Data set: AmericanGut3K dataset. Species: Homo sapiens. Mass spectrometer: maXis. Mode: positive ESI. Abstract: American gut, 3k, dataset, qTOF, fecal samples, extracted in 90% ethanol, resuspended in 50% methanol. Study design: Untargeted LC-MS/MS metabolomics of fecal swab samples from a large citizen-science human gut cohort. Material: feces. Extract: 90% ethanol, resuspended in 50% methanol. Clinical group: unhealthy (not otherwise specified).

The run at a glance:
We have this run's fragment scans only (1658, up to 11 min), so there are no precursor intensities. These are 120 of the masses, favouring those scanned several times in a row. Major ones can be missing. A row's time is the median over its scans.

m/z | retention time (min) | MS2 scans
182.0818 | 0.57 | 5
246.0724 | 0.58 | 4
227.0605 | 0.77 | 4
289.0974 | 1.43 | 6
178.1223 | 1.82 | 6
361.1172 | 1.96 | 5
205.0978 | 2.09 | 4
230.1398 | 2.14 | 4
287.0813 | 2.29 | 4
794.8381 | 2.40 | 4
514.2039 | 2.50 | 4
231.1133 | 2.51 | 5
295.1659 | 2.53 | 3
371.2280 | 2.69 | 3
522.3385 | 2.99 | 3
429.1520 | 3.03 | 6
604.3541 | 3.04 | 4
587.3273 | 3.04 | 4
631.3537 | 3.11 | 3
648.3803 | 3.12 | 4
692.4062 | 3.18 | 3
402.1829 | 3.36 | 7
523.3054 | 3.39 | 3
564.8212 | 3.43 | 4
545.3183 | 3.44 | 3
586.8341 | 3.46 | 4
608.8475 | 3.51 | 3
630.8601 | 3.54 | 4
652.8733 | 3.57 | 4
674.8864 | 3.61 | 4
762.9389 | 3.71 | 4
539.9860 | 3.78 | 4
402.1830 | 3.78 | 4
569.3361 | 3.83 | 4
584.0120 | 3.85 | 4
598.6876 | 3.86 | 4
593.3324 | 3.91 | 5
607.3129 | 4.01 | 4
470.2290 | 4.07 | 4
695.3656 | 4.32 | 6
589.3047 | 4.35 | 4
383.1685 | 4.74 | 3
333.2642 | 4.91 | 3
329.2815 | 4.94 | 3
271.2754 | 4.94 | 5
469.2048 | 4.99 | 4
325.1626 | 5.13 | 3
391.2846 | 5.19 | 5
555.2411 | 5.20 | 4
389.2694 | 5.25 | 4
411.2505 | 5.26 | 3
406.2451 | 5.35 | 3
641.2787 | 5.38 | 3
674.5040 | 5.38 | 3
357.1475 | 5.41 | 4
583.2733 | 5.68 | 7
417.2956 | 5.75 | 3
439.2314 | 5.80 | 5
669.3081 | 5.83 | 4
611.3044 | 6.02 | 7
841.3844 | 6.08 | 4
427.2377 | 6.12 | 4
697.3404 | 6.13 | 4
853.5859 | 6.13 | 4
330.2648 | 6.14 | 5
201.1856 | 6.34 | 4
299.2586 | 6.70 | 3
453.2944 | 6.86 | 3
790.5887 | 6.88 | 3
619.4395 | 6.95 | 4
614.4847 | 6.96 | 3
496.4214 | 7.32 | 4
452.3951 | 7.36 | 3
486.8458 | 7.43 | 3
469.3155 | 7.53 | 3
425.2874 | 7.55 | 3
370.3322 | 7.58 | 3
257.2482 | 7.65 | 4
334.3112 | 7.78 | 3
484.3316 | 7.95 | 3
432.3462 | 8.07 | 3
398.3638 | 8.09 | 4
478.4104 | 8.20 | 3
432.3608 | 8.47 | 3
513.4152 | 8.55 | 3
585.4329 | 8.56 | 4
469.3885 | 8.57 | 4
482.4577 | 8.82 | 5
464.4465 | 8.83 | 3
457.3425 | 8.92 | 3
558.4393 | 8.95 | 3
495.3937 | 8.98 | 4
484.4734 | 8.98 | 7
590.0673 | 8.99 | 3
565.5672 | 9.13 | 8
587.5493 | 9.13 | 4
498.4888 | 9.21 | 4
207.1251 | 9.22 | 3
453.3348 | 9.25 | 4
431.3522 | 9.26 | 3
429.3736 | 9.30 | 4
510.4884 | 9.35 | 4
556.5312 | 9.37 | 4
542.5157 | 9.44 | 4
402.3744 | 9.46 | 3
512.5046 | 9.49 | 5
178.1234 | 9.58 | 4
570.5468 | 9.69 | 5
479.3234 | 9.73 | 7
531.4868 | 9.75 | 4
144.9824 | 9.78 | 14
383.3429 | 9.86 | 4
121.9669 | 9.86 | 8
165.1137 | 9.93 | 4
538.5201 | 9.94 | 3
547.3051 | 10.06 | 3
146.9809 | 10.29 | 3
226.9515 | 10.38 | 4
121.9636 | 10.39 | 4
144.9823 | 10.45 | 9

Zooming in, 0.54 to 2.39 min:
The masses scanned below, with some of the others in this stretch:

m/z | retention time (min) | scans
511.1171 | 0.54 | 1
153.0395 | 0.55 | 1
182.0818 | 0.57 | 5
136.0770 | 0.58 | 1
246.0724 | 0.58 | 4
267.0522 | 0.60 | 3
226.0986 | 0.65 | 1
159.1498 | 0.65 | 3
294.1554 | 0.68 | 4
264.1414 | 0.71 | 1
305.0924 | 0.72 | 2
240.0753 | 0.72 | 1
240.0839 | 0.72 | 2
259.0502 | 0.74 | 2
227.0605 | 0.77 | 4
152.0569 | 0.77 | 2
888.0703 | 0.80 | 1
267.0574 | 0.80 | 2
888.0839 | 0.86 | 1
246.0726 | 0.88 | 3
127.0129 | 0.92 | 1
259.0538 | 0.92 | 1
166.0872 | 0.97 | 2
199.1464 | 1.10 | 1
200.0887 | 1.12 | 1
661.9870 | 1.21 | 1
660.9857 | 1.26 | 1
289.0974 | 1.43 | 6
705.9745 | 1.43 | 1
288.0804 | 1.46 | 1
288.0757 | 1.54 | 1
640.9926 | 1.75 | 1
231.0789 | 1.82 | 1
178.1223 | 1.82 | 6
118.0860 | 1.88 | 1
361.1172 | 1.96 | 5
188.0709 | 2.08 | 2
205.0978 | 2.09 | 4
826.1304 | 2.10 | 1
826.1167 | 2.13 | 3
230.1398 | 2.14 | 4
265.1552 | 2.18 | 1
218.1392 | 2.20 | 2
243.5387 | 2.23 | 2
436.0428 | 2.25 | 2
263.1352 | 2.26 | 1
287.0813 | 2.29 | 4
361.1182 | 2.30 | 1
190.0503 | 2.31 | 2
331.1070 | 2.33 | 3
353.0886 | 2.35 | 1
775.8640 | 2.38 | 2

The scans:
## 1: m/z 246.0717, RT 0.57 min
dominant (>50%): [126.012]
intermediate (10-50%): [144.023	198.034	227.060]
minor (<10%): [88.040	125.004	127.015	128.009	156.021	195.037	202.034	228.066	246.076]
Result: Reads as iron adduct ion (FeC10H22OS+).

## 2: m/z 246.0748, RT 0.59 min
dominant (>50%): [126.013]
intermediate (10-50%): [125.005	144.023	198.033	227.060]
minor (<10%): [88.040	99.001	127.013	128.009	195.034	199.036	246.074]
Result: Reads as iron adduct ion (FeC10H22OS+).

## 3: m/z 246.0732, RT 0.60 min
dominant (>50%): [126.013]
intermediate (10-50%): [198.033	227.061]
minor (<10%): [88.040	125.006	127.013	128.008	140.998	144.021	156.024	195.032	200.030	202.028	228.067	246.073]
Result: Reads as iron adduct ion (FeC10H22OS+).

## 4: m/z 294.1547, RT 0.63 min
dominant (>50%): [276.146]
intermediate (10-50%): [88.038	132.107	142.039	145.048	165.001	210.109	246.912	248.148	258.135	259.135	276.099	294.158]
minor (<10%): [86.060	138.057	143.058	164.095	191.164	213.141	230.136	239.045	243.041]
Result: Likely formula C12H23NO7 ([M+H]+, ion C12H24NO7+).

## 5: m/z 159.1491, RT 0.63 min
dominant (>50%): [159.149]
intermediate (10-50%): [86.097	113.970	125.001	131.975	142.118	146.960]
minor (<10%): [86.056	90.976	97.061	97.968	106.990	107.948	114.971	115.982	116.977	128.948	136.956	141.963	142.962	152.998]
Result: Composition C8H19N2O+; not identified further. This scan alone may not settle the call.

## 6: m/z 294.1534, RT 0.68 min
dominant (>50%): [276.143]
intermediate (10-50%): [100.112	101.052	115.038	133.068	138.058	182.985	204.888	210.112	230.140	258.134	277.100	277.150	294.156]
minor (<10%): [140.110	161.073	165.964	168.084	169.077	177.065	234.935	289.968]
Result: Composition C12H24NO7+; not identified further. This scan alone may not settle the call.

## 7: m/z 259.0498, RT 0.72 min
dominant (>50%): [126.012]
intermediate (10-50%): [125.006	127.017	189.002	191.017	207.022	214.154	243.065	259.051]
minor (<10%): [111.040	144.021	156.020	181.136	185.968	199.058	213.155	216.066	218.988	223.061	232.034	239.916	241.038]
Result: Likely formula C8H10N4O4S ([M+H]+, ion C8H11N4O4S+). This scan alone may not settle the call.
Peak formulas, by exact mass:
  m/z 125.006 C6H5OS+ loss of C2H6N4O3
  m/z 126.012 C4H4N3S+ loss of C4H7NO4
  m/z 259.051 precursor
Candidates for C8H10N4O4S [M+H]+, with the chance of each:
  CON=C(C(=O)NCC(=O)O)c1csc(N)n1 (in silico) 0.14
  other 0.86

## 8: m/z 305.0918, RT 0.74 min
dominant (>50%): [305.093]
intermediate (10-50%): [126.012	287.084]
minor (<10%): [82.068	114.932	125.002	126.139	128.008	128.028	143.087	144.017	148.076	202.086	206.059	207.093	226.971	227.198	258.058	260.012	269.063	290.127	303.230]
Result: Fragments with one fitting formula: 143.087 C11H11+. No confident formula. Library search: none.

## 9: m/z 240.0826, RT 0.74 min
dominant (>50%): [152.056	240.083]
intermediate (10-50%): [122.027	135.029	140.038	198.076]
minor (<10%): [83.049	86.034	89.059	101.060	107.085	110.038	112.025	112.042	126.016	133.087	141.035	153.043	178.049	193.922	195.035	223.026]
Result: Fragments with one fitting formula: 89.059 C4H9O2+. No confident formula. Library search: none.

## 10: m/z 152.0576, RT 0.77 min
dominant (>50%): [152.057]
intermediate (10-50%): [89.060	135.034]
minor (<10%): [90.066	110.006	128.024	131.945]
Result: Composition C5H6N5O+; not identified further. This scan alone may not settle the call.

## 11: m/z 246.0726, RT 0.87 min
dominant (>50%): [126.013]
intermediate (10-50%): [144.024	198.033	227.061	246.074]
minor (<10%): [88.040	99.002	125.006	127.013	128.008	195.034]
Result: Reads as iron adduct ion (FeC10H22OS+).

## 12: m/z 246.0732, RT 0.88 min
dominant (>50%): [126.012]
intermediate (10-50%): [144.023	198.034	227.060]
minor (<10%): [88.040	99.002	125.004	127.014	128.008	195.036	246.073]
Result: Reads as iron adduct ion (FeC10H22OS+).

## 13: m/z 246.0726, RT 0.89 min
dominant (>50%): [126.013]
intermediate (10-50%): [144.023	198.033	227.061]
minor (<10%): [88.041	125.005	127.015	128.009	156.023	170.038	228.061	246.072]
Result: Reads as iron adduct ion (FeC10H22OS+).

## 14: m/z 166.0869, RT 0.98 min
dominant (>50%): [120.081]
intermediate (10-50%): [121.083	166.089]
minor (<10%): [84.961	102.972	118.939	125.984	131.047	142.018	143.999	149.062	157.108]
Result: [M+H]+ of C9H11NO2, probably Phenylalanine, NC(Cc1ccccc1)C(=O)O. This scan alone may not settle the call.
Peak formulas, by exact mass:
  m/z 120.081 C8H10N+ phenylalanine immonium
Candidates for C9H11NO2 [M+H]+, with the chance of each:
  Phenylalanine, NC(Cc1ccccc1)C(=O)O 0.78
  other 0.22

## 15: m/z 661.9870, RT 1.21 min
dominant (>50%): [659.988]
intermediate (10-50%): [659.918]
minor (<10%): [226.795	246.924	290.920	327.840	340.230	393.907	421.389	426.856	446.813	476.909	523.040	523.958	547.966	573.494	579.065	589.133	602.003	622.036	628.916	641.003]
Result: Reads as inorganic or metal-containing ion.

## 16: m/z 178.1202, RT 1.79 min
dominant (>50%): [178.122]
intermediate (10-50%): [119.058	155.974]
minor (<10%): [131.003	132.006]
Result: Best ion formula, uncertain: C9H17NNaO+. This scan alone may not settle the call.

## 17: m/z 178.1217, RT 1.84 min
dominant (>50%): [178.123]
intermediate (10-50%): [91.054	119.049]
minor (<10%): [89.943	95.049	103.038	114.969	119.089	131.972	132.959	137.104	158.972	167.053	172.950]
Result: Composition C11H16NO+; not identified further. This scan alone may not settle the call.

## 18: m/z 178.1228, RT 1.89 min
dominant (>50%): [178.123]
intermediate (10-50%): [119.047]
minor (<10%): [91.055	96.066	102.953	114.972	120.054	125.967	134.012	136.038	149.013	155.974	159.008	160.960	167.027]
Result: Best ion formula, uncertain: C11H16NO+.

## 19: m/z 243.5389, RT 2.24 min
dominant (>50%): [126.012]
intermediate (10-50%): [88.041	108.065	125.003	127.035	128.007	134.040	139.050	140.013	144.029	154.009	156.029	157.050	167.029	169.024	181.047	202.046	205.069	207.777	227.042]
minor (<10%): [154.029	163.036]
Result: No confident formula. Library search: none.

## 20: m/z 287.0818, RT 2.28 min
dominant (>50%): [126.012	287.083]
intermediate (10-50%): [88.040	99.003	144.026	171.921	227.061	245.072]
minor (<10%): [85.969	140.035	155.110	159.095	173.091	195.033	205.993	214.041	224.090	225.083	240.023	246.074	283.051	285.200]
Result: Losses from the precursor: C2H2O to 245.072, C2H4O2 to 227.061. Fragments with one fitting formula: 140.035 C6H6NO3+, 88.040 C3H6NO2+. No confident formula. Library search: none.

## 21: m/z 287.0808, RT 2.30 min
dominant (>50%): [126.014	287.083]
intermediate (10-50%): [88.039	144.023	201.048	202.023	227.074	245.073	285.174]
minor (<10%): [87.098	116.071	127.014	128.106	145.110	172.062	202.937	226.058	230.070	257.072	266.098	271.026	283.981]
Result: Fragments with one fitting formula: 116.071 C5H10NO2+, 88.039 C3H6NO2+. Ranked ion formulas (unconfirmed): C10H15N4O4S+, score 0.13. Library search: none.

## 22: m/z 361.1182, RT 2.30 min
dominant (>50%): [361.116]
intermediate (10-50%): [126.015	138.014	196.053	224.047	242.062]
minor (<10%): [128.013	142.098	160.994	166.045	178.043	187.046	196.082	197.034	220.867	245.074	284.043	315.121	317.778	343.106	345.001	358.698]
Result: Fragments with one fitting formula: 142.098 C6H12N3O+. No confident formula. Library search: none.

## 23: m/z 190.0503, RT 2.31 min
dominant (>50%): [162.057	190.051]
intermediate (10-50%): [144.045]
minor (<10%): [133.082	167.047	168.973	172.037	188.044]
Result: [M+H]+ of C10H7NO3, probably Kynurenic acid, O=C(O)c1cc(=O)c2ccccc2[nH]1.
Peak formulas, by exact mass:
  m/z 144.045 C9H6NO+ loss of CH2O2
  m/z 162.057 C9H8NO2+ loss of CO
Candidates for C10H7NO3 [M+H]+, with the chance of each:
  Kynurenic acid, O=C(O)c1cc(=O)c2ccccc2[nH]1 0.75
  8-hydroxy-2-quinolinecarboxylic acid, O=C(O)c1ccc2cccc(O)c2n1 0.05
  other 0.20

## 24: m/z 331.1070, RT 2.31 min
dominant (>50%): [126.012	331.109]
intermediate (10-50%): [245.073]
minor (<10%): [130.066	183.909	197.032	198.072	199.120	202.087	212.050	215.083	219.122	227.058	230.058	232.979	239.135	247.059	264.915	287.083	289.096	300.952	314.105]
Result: Fragments with one fitting formula: 130.066 C9H8N+. No confident formula. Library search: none.

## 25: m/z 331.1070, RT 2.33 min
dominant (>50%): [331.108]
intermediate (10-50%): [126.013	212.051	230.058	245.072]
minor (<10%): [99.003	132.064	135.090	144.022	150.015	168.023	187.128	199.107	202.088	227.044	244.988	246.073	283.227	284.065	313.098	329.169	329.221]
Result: Losses from the precursor: H2O to 313.098. No confident formula. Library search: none.

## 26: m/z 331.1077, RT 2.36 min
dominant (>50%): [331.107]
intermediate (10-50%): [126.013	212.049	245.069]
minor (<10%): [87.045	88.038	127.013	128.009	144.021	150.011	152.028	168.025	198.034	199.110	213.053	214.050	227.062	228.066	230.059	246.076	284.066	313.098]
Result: Losses from the precursor: H2O to 313.098. Fragments with one fitting formula: 87.045 C4H7O2+. No confident formula. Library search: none.

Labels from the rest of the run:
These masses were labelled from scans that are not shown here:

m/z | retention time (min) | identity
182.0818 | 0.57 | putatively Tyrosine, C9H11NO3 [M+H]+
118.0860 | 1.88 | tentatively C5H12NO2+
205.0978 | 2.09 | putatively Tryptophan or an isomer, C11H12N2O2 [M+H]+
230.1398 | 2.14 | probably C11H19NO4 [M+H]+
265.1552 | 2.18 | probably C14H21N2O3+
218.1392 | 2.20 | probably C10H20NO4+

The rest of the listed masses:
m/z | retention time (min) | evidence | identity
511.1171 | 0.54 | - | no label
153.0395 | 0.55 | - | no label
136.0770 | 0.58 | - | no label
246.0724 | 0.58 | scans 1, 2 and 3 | probably an iron adduct ion
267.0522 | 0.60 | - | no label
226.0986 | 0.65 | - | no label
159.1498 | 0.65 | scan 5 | probably C8H19N2O+
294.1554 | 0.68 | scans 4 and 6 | probably C12H23NO7 [M+H]+
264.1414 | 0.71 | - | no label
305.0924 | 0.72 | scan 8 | no label
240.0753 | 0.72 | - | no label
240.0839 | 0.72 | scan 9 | no label
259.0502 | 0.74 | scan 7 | probably C8H10N4O4S [M+H]+
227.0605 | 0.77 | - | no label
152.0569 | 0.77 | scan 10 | probably C5H6N5O+
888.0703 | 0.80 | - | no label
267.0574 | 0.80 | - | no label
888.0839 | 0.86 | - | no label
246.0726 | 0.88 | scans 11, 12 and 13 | probably an iron adduct ion
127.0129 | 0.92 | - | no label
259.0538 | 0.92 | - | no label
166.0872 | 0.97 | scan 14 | likely Phenylalanine, C9H11NO2 [M+H]+
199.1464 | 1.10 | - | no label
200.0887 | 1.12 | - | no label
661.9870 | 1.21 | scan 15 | probably an inorganic or metal-containing ion
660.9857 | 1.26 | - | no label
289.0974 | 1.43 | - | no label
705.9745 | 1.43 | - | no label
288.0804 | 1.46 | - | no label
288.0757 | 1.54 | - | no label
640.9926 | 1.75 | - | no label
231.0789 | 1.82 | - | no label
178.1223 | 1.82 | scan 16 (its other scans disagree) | tentatively C9H17NNaO+
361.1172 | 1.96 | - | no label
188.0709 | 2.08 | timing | probably [M+H-NH3]+ of the molecule that gives 205.0978 (putatively Tryptophan or an isomer)
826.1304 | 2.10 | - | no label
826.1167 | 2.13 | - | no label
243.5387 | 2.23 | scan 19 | no label
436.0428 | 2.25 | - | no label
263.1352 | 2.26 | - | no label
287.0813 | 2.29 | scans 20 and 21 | no label
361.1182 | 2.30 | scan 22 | no label
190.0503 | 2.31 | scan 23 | likely Kynurenic acid, C10H7NO3 [M+H]+
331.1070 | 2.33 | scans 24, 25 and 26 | no label
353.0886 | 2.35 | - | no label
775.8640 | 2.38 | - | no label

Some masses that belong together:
- At 2.09 min, 2 masses probably come from one molecule, putatively Tryptophan or an isomer (C11H12N2O2): 205.0978 [M+H]+ and 188.0709 [M+H-NH3]+.